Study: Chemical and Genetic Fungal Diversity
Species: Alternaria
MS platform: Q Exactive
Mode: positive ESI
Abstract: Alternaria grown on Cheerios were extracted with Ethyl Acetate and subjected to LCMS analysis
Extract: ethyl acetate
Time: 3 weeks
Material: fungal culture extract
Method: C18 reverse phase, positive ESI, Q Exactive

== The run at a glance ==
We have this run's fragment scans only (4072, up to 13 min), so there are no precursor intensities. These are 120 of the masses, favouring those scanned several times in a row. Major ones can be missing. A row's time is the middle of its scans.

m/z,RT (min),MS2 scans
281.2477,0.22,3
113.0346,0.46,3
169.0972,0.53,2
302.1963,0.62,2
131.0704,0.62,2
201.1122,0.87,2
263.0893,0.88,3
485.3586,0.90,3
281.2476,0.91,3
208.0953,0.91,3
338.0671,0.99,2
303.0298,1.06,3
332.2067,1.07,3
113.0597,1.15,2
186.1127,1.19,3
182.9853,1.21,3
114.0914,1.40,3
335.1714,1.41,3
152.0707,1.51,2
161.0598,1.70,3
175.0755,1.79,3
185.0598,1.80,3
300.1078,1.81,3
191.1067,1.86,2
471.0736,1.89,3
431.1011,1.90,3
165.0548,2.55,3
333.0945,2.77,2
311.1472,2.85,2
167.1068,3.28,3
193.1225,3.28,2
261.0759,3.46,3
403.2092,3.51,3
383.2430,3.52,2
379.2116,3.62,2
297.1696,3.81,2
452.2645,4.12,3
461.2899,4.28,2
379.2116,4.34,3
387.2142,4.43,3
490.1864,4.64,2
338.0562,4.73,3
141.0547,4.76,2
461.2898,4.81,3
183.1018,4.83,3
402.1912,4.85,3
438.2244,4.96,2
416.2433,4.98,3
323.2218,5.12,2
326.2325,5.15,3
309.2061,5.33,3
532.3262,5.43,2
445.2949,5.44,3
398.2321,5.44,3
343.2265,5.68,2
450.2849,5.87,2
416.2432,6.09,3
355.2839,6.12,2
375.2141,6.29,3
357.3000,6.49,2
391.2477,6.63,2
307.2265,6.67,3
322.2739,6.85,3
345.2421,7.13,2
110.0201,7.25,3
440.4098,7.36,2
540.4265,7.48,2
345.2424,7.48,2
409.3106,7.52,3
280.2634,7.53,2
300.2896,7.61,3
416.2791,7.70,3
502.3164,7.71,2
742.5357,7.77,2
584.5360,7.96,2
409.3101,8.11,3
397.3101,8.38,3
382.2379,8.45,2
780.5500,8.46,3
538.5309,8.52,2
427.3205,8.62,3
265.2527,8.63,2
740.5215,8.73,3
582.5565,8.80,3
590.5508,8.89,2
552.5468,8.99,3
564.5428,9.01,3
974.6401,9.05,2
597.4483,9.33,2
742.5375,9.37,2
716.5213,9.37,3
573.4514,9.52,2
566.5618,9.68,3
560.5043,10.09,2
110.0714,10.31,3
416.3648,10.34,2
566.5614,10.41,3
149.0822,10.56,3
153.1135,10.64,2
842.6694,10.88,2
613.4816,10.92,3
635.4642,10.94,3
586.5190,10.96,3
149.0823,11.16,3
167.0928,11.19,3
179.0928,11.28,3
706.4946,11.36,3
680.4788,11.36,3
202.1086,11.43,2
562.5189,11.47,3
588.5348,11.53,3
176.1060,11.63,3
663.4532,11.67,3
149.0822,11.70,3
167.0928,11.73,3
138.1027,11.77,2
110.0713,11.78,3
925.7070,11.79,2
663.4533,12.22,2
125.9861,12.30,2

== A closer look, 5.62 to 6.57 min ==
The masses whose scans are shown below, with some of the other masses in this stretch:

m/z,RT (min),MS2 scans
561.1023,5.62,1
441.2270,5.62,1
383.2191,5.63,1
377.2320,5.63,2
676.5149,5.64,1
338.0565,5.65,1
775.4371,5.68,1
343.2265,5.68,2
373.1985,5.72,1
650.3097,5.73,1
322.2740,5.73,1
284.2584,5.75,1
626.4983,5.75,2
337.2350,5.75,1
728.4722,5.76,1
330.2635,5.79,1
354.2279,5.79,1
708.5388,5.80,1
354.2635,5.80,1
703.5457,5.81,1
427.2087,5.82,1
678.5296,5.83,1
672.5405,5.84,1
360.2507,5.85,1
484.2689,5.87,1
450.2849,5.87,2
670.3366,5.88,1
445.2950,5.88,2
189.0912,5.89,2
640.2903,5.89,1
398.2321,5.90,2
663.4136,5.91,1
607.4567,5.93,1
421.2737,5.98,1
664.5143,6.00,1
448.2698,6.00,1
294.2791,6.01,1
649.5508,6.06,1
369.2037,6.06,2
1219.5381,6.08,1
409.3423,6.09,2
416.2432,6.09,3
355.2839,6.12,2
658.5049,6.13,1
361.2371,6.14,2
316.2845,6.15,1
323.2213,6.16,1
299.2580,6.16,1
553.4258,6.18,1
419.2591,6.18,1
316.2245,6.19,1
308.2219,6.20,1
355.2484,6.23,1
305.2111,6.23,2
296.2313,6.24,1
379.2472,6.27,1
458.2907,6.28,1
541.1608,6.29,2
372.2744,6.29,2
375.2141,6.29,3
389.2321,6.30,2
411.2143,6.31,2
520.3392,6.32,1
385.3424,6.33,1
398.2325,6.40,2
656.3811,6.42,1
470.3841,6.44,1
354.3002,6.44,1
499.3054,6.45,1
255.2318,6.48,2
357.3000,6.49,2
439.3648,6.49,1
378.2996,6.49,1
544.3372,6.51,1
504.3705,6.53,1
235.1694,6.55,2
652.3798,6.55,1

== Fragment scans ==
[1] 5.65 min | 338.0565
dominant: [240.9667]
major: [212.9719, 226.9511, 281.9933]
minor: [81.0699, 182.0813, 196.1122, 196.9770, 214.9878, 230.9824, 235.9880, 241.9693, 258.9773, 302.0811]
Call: Reads as inorganic or metal-containing ion. Estimated probability 0.80.

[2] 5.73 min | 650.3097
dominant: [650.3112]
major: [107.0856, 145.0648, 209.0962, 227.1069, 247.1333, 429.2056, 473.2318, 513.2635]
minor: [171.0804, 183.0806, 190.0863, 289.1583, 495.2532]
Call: Fragments with one fitting formula: 107.0856 C8H11+. Ranked ion formulas (unconfirmed): C40H44NO7+ 0.37.

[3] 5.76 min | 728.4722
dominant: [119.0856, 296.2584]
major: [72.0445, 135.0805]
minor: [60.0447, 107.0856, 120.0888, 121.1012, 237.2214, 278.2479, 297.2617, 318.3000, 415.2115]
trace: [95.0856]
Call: Ranked ion formulas (unconfirmed): C42H66NO9+ 0.51. Assuming C42H66NO9+: fragments: 415.2115 C24H31O6+, 318.3000 C18H40NO3+, 296.2584 C18H34NO2+, 278.2479 C18H32NO+, 237.2214 C16H29O+, 135.0805 C9H11O+, 119.0856 C9H11+, 107.0856 C8H11+, 72.0445 C3H6NO+, 60.0447 C2H6NO+.

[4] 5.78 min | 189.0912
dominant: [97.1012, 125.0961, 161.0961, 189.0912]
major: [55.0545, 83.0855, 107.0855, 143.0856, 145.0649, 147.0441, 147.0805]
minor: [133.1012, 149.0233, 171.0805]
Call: Composition C12H13O2+; not identified further.

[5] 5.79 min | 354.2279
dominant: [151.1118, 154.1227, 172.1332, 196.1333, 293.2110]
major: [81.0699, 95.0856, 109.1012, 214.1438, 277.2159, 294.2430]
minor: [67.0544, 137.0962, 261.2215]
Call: Ion formula probably C19H32NO5+. Estimated probability 0.80.
Peak formulas, by exact mass: m/z 67.0544 C5H7+ | m/z 81.0699 C6H9+ | m/z 95.0856 C7H11+ | m/z 109.1012 C8H13+ | m/z 137.0962 C9H13O+ | m/z 151.1118 C10H15O+ | m/z 154.1227 C9H16NO+ | m/z 172.1332 C9H18NO2+ | m/z 196.1333 C11H18NO2+ | m/z 214.1438 C11H20NO3+ | m/z 261.2215 C18H29O+ (CH3NO4 lost) | m/z 277.2159 C18H29O2+ (CH3NO3 lost) | m/z 293.2110 C18H29O3+ (CH3NO2 lost)

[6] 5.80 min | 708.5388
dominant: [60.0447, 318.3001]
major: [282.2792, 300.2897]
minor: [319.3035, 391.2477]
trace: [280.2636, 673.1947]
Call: Fragments with one fitting formula: 60.0447 C2H6NO+. Ranked ion formulas (unconfirmed): C41H74NO8+ 0.16.

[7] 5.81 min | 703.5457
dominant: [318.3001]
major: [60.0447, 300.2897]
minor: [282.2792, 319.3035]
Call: Ranked ion formulas (unconfirmed): C38H75N2O9+ 0.54. Assuming C38H75N2O9+: peaks explained: 318.3001 C18H40NO3+, 300.2897 C18H38NO2+, 282.2792 C18H36NO+, 60.0447 C2H6NO+.

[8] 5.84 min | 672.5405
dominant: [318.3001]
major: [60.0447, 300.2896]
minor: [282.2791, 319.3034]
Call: Ion formula probably C38H74NO8+. Estimated probability 0.59.
Peak formulas, by exact mass: m/z 60.0447 C2H6NO+ | m/z 282.2791 C18H36NO+ | m/z 300.2896 C18H38NO2+ | m/z 318.3001 C18H40NO3+

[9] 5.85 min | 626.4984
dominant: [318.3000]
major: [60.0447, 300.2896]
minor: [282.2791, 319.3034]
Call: Ion formula probably C36H68NO7+. Estimated probability 0.51.
Peak formulas, by exact mass: m/z 282.2791 C18H36NO+ | m/z 300.2896 C18H38NO2+ | m/z 318.3000 C18H40NO3+

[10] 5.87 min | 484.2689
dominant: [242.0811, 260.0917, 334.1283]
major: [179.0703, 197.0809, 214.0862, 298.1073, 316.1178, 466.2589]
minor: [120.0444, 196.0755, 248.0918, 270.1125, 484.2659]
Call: Formula only (level 4): ion C28H38NO6+; adduct uncertain.
Peak formulas, by exact mass: m/z 120.0444 C7H6NO+ | m/z 179.0703 C10H11O3+ | m/z 196.0755 C13H10NO+ | m/z 197.0809 C10H13O4+ | m/z 214.0862 C13H12NO2+ | m/z 242.0811 C14H12NO3+ | m/z 248.0918 C13H14NO4+ | m/z 260.0917 C14H14NO4+ | m/z 270.1125 C16H16NO3+ | m/z 298.1073 C17H16NO4+ | m/z 316.1178 C17H18NO5+ | m/z 334.1283 C17H20NO6+ | m/z 466.2589 C28H36NO5+ (H2O lost) | m/z 484.2659 C28H38NO6+ (precursor)

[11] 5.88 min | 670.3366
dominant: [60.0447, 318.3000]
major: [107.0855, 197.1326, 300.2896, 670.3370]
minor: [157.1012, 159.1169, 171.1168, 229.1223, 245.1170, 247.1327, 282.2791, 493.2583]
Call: Fragments with one fitting formula: 171.1168 C13H15+, 159.1169 C12H15+, 157.1012 C12H13+, 107.0855 C8H11+, 60.0447 C2H6NO+. Ranked ion formulas (unconfirmed): C40H48NO8+ 0.26.

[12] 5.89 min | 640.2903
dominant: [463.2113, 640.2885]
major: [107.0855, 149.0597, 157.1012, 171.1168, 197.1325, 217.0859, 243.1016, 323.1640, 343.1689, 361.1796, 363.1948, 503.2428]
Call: Ranked ion formulas (unconfirmed): C38H42NO8+ 0.63. Top candidate: [M+H]+ of C38H41NO8. Assuming C38H42NO8+: assigned product ions: 503.2428 C31H35O6+, 463.2113 C28H31O6+, 363.1948 C24H27O3+, 361.1796 C24H25O3+, 343.1689 C24H23O2+, 323.1640 C21H23O3+, 243.1016 C15H15O3+, 217.0859 C13H13O3+, 197.1325 C15H17+, 171.1168 C13H15+, 157.1012 C12H13+, 149.0597 C9H9O2+, 107.0855 C8H11+.

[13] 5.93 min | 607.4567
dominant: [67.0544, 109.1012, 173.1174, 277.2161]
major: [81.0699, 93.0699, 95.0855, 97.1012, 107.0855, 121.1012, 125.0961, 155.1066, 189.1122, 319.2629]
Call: Ion formula probably C36H63O7+. This ion alone may not settle the call. Estimated probability 0.71.
Peak formulas, by exact mass: m/z 67.0544 C5H7+ | m/z 81.0699 C6H9+ | m/z 93.0699 C7H9+ | m/z 95.0855 C7H11+ | m/z 97.1012 C7H13+ | m/z 107.0855 C8H11+ | m/z 109.1012 C8H13+ | m/z 125.0961 C8H13O+ | m/z 155.1066 C9H15O2+ | m/z 173.1174 C9H17O3+ | m/z 189.1122 C9H17O4+ | m/z 277.2161 C18H29O2+ | m/z 319.2629 C21H35O2+

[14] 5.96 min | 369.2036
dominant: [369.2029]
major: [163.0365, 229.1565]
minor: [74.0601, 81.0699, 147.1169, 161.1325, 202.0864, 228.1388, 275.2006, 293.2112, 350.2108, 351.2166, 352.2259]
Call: Ion formula probably C21H30NaO4+. Estimated probability 0.86.
Peak formulas, by exact mass: m/z 81.0699 C6H9+ | m/z 147.1169 C11H15+ | m/z 161.1325 C12H17+ | m/z 163.0365 C7H8NaO3+ | m/z 229.1565 C14H22NaO+ | m/z 275.2006 C18H27O2+ (C3H3NaO2 lost) | m/z 293.2112 C18H29O3+ (C3HNaO lost) | m/z 369.2029 C21H30NaO4+ (precursor)
Candidates for C21H30O4 [M+Na]+, with the chance of each: 0.25 Algestone, CC(=O)C1(O)C(O)CC2C3CCC4=CC(=O)CCC4(C)C3CCC21C | 0.75 other

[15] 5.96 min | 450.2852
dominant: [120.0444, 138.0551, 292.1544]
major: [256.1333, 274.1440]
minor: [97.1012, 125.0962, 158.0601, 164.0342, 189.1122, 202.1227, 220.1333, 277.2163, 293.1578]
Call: Ion C25H40NO6+, likely [M+H]+ of C25H39NO6; structure open. Estimated probability 0.89.
Peak formulas, by exact mass: m/z 97.1012 C7H13+ | m/z 120.0444 C7H6NO+ | m/z 125.0962 C8H13O+ | m/z 138.0551 C7H8NO2+ | m/z 158.0601 C10H8NO+ | m/z 164.0342 C8H6NO3+ | m/z 189.1122 C9H17O4+ | m/z 202.1227 C13H16NO+ | m/z 220.1333 C13H18NO2+ | m/z 274.1440 C16H20NO3+ | m/z 277.2163 C18H29O2+ | m/z 292.1544 C16H22NO4+

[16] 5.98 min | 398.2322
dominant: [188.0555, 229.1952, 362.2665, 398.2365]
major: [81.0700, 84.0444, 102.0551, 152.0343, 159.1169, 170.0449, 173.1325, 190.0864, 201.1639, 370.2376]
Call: Losses from the precursor: CO to 370.2376. Fragments with one fitting formula: 173.1325 C13H17+, 170.0449 C7H8NO4+, 159.1169 C12H15+, 102.0551 C4H8NO2+, 84.0444 C4H6NO+, 81.0700 C6H9+.

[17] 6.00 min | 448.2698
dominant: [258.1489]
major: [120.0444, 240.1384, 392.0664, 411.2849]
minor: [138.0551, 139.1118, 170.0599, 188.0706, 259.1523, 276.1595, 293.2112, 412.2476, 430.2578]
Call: Composition C25H38NO6+; not identified further. Estimated probability 0.97.
Peak formulas, by exact mass: m/z 120.0444 C7H6NO+ | m/z 138.0551 C7H8NO2+ | m/z 139.1118 C9H15O+ | m/z 170.0599 C11H8NO+ | m/z 188.0706 C11H10NO2+ | m/z 240.1384 C16H18NO+ | m/z 258.1489 C16H20NO2+ | m/z 276.1595 C16H22NO3+ | m/z 293.2112 C18H29O3+ | m/z 412.2476 C25H34NO4+ (2 H2O lost) | m/z 430.2578 C25H36NO5+ (H2O lost)

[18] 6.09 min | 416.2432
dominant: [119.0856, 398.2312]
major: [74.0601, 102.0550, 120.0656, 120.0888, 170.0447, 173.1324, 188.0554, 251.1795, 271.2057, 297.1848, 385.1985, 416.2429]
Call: Ion C24H34NO5+, likely [M+H]+ of C24H33NO5; structure open. Estimated probability 0.89.
Peak formulas, by exact mass: m/z 74.0601 C3H8NO+ | m/z 102.0550 C4H8NO2+ | m/z 119.0856 C9H11+ | m/z 120.0656 C4H10NO3+ | m/z 170.0447 C7H8NO4+ | m/z 173.1324 C13H17+ | m/z 188.0554 C7H10NO5+ | m/z 251.1795 C19H23+ | m/z 271.2057 C19H27O+ | m/z 297.1848 C20H25O2+ | m/z 416.2429 C24H34NO5+ (precursor)

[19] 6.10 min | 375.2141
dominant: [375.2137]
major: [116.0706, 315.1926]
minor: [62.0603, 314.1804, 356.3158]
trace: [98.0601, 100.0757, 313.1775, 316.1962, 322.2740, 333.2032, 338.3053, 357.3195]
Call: Ion formula probably C20H32NaO5+. A better scan would help confirm this.

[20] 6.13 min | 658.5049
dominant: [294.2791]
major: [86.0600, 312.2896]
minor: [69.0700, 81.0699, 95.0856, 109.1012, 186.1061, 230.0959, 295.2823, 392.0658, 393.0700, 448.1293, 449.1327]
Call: Fragments with one fitting formula: 109.1012 C8H13+, 95.0856 C7H11+, 86.0600 C4H8NO+, 81.0699 C6H9+, 69.0700 C5H9+. Ranked ion formulas (unconfirmed): C40H68NO6+ 0.45.

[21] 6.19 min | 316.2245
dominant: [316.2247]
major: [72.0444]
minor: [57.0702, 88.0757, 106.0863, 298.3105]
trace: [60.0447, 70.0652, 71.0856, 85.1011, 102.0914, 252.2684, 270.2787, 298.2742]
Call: Composition C18H31NNaO2+; not identified further. This ion alone may not settle the call. Estimated probability 0.95.
Peak formulas, by exact mass: m/z 57.0702 C4H9+ | m/z 60.0447 C2H6NO+ | m/z 70.0652 C4H8N+ | m/z 71.0856 C5H11+ | m/z 72.0444 C3H6NO+ | m/z 85.1011 C6H13+ | m/z 88.0757 C4H10NO+ | m/z 102.0914 C5H12NO+ | m/z 106.0863 C4H12NO2+ | m/z 316.2247 C18H31NNaO2+ (precursor)

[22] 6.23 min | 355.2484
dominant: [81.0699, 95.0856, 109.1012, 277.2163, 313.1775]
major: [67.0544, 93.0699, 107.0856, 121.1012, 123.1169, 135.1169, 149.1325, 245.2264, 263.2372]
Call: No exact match. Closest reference: bempedoic acid, CC(C)(CCCCCC(O)CCCCCC(C)(C)C(=O)O)C(=O)O ([M+H-2H2O]+ 309.2424), shifted by +46.0055 (+CH2O2). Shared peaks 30, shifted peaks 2. Ion formula C20H35O5+. The scaffold is a hypothesis.
Peak formulas, by exact mass: m/z 67.0544 C5H7+ | m/z 81.0699 C6H9+ | m/z 93.0699 C7H9+ | m/z 95.0856 C7H11+ | m/z 107.0856 C8H11+ | m/z 109.1012 C8H13+ | m/z 123.1169 C9H15+ | m/z 135.1169 C10H15+ | m/z 149.1325 C11H17+ | m/z 245.2264 C18H29+ | m/z 263.2372 C18H31O+ (C2H4O4 lost) | m/z 277.2163 C18H29O2+ (C2H6O3 lost)

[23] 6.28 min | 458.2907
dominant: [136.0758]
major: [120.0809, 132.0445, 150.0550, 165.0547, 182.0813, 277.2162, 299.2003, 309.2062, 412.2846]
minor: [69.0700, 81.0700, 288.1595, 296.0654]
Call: Ion C27H40NO5+, likely [M+H]+ of C27H39NO5; structure open. Estimated probability 0.93. Class: Carboxylic acids and derivatives.
Peak formulas, by exact mass: m/z 69.0700 C5H9+ | m/z 81.0700 C6H9+ | m/z 120.0809 C8H10N+ | m/z 132.0445 C8H6NO+ | m/z 136.0758 C8H10NO+ | m/z 150.0550 C8H8NO2+ | m/z 165.0547 C9H9O3+ | m/z 182.0813 C9H12NO3+ | m/z 277.2162 C18H29O2+ | m/z 288.1595 C17H22NO3+ | m/z 299.2003 C20H27O2+ | m/z 309.2062 C18H29O4+ | m/z 412.2846 C26H38NO3+ (CH2O2 lost)

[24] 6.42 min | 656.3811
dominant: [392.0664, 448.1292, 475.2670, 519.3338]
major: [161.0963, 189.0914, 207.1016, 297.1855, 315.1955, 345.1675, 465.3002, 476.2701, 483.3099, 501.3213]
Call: No annotation.

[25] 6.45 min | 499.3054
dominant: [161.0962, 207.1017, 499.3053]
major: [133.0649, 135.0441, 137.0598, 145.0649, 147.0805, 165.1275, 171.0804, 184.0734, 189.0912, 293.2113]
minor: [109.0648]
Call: Ion formula probably C30H43O6+. Estimated probability 0.78.
Peak formulas, by exact mass: m/z 109.0648 C7H9O+ | m/z 133.0649 C9H9O+ | m/z 135.0441 C8H7O2+ | m/z 137.0598 C8H9O2+ | m/z 145.0649 C10H9O+ | m/z 147.0805 C10H11O+ | m/z 161.0962 C11H13O+ | m/z 165.1275 C11H17O+ | m/z 171.0804 C12H11O+ | m/z 189.0912 C12H13O2+ | m/z 207.1017 C12H15O3+ | m/z 293.2113 C18H29O3+ | m/z 499.3053 C30H43O6+ (precursor)

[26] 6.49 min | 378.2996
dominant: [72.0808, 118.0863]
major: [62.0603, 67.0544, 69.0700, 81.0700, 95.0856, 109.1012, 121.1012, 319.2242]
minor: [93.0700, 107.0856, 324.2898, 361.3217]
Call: Composition C23H40NO3+; not identified further. Estimated probability 1.00. Class: Carboxylic acids and derivatives.
Peak formulas, by exact mass: m/z 62.0603 C2H8NO+ | m/z 67.0544 C5H7+ | m/z 69.0700 C5H9+ | m/z 72.0808 C4H10N+ | m/z 81.0700 C6H9+ | m/z 93.0700 C7H9+ | m/z 95.0856 C7H11+ | m/z 107.0856 C8H11+ | m/z 109.1012 C8H13+ | m/z 118.0863 C5H12NO2+ | m/z 324.2898 C20H38NO2+ (C3H2O lost)

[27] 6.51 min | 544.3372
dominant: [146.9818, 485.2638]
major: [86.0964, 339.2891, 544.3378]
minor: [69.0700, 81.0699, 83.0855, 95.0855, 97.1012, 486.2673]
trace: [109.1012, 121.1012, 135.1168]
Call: Composition C26H52NNaO7P+; not identified further. Estimated probability 0.99.
Peak formulas, by exact mass: m/z 69.0700 C5H9+ | m/z 81.0699 C6H9+ | m/z 83.0855 C6H11+ | m/z 86.0964 C5H12N+ | m/z 95.0855 C7H11+ | m/z 97.1012 C7H13+ | m/z 146.9818 C2H5NaO4P+ | m/z 339.2891 C21H39O3+ | m/z 485.2638 C23H43NaO7P+ (C3H9N lost) | m/z 544.3378 C26H52NNaO7P+ (precursor)

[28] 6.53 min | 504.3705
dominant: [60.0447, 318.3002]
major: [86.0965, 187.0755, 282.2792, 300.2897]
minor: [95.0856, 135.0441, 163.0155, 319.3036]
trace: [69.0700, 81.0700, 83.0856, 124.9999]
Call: Ion formula probably C30H50NO5+. Estimated probability 0.63.
Peak formulas, by exact mass: m/z 60.0447 C2H6NO+ | m/z 86.0965 C5H12N+ | m/z 95.0856 C7H11+ | m/z 135.0441 C8H7O2+ | m/z 187.0755 C12H11O2+ | m/z 282.2792 C18H36NO+ | m/z 300.2897 C18H38NO2+ | m/z 318.3002 C18H40NO3+

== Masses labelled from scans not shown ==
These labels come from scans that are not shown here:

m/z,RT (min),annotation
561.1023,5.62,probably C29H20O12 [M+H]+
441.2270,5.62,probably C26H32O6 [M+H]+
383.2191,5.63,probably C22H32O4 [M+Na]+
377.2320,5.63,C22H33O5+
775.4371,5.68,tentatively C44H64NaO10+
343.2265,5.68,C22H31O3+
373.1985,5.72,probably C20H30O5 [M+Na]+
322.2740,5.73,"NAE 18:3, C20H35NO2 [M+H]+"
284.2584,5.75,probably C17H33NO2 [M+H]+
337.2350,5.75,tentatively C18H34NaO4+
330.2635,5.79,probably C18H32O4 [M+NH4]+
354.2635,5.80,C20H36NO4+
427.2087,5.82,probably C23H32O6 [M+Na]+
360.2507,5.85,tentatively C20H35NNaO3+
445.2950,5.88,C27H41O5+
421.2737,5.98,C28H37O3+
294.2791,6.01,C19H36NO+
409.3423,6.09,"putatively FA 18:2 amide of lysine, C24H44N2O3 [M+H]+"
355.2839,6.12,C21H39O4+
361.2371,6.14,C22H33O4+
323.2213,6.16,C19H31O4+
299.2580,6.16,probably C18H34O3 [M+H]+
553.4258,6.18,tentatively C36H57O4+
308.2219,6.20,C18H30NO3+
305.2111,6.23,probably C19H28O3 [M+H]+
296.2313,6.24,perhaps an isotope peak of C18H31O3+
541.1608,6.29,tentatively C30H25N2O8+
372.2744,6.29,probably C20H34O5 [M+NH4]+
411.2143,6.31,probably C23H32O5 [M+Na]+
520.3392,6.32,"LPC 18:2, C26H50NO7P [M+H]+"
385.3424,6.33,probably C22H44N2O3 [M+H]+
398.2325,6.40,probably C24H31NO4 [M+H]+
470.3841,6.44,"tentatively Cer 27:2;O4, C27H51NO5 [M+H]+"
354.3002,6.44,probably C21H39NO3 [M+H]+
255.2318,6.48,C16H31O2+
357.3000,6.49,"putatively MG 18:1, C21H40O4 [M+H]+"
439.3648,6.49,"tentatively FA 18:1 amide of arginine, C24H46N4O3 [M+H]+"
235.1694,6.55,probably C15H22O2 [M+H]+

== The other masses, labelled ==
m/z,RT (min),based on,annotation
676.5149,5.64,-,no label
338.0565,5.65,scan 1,probably an inorganic or metal-containing ion
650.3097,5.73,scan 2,no label
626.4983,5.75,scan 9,tentatively C36H68NO7+
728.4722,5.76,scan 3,no label
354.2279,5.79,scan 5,tentatively C19H32NO5+
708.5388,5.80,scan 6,no label
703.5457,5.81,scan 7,no label
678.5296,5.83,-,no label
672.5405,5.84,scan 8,tentatively C38H74NO8+
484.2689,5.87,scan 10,C28H38NO6+
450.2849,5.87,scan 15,probably C25H39NO6 [M+H]+
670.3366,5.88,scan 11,no label
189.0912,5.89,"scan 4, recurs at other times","probably C12H13O2+ (perhaps background, or a peak's tail)"
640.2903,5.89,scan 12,no label
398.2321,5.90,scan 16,no label
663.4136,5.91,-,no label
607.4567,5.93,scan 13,tentatively C36H63O7+
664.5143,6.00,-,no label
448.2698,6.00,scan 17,C25H38NO6+
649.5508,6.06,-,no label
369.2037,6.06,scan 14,tentatively C21H30NaO4+
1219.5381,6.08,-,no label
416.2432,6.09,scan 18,probably C24H33NO5 [M+H]+
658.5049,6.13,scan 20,no label
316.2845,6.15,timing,probably [M+NH4]+ of the molecule that gives 299.2580 (C18H34O3)
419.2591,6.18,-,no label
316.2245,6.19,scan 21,probably C18H31NNaO2+
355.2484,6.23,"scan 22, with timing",probably [M+H]+ of the molecule that gives 372.2744 (C20H34O5)
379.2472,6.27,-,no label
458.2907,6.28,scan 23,probably C27H39NO5 [M+H]+
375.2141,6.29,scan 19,tentatively C20H32NaO5+
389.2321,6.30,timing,probably [M+H]+ of the molecule that gives 411.2143 (C23H32O5)
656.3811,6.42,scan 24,no label
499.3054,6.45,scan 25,tentatively C30H43O6+
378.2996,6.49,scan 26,C23H40NO3+
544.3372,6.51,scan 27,C26H52NNaO7P+
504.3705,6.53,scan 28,tentatively C30H50NO5+
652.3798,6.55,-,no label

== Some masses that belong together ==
- At 6.16 min, 2 masses probably come from one molecule, C18H34O3: 299.2580 [M+H]+ and 316.2845 [M+NH4]+.
- At 6.29 min, 2 masses probably come from one molecule, C20H34O5: 372.2744 [M+NH4]+ and 355.2484 [M+H]+.
- At 6.31 min, 2 masses probably come from one molecule, C23H32O5: 411.2143 [M+Na]+ and 389.2321 [M+H]+.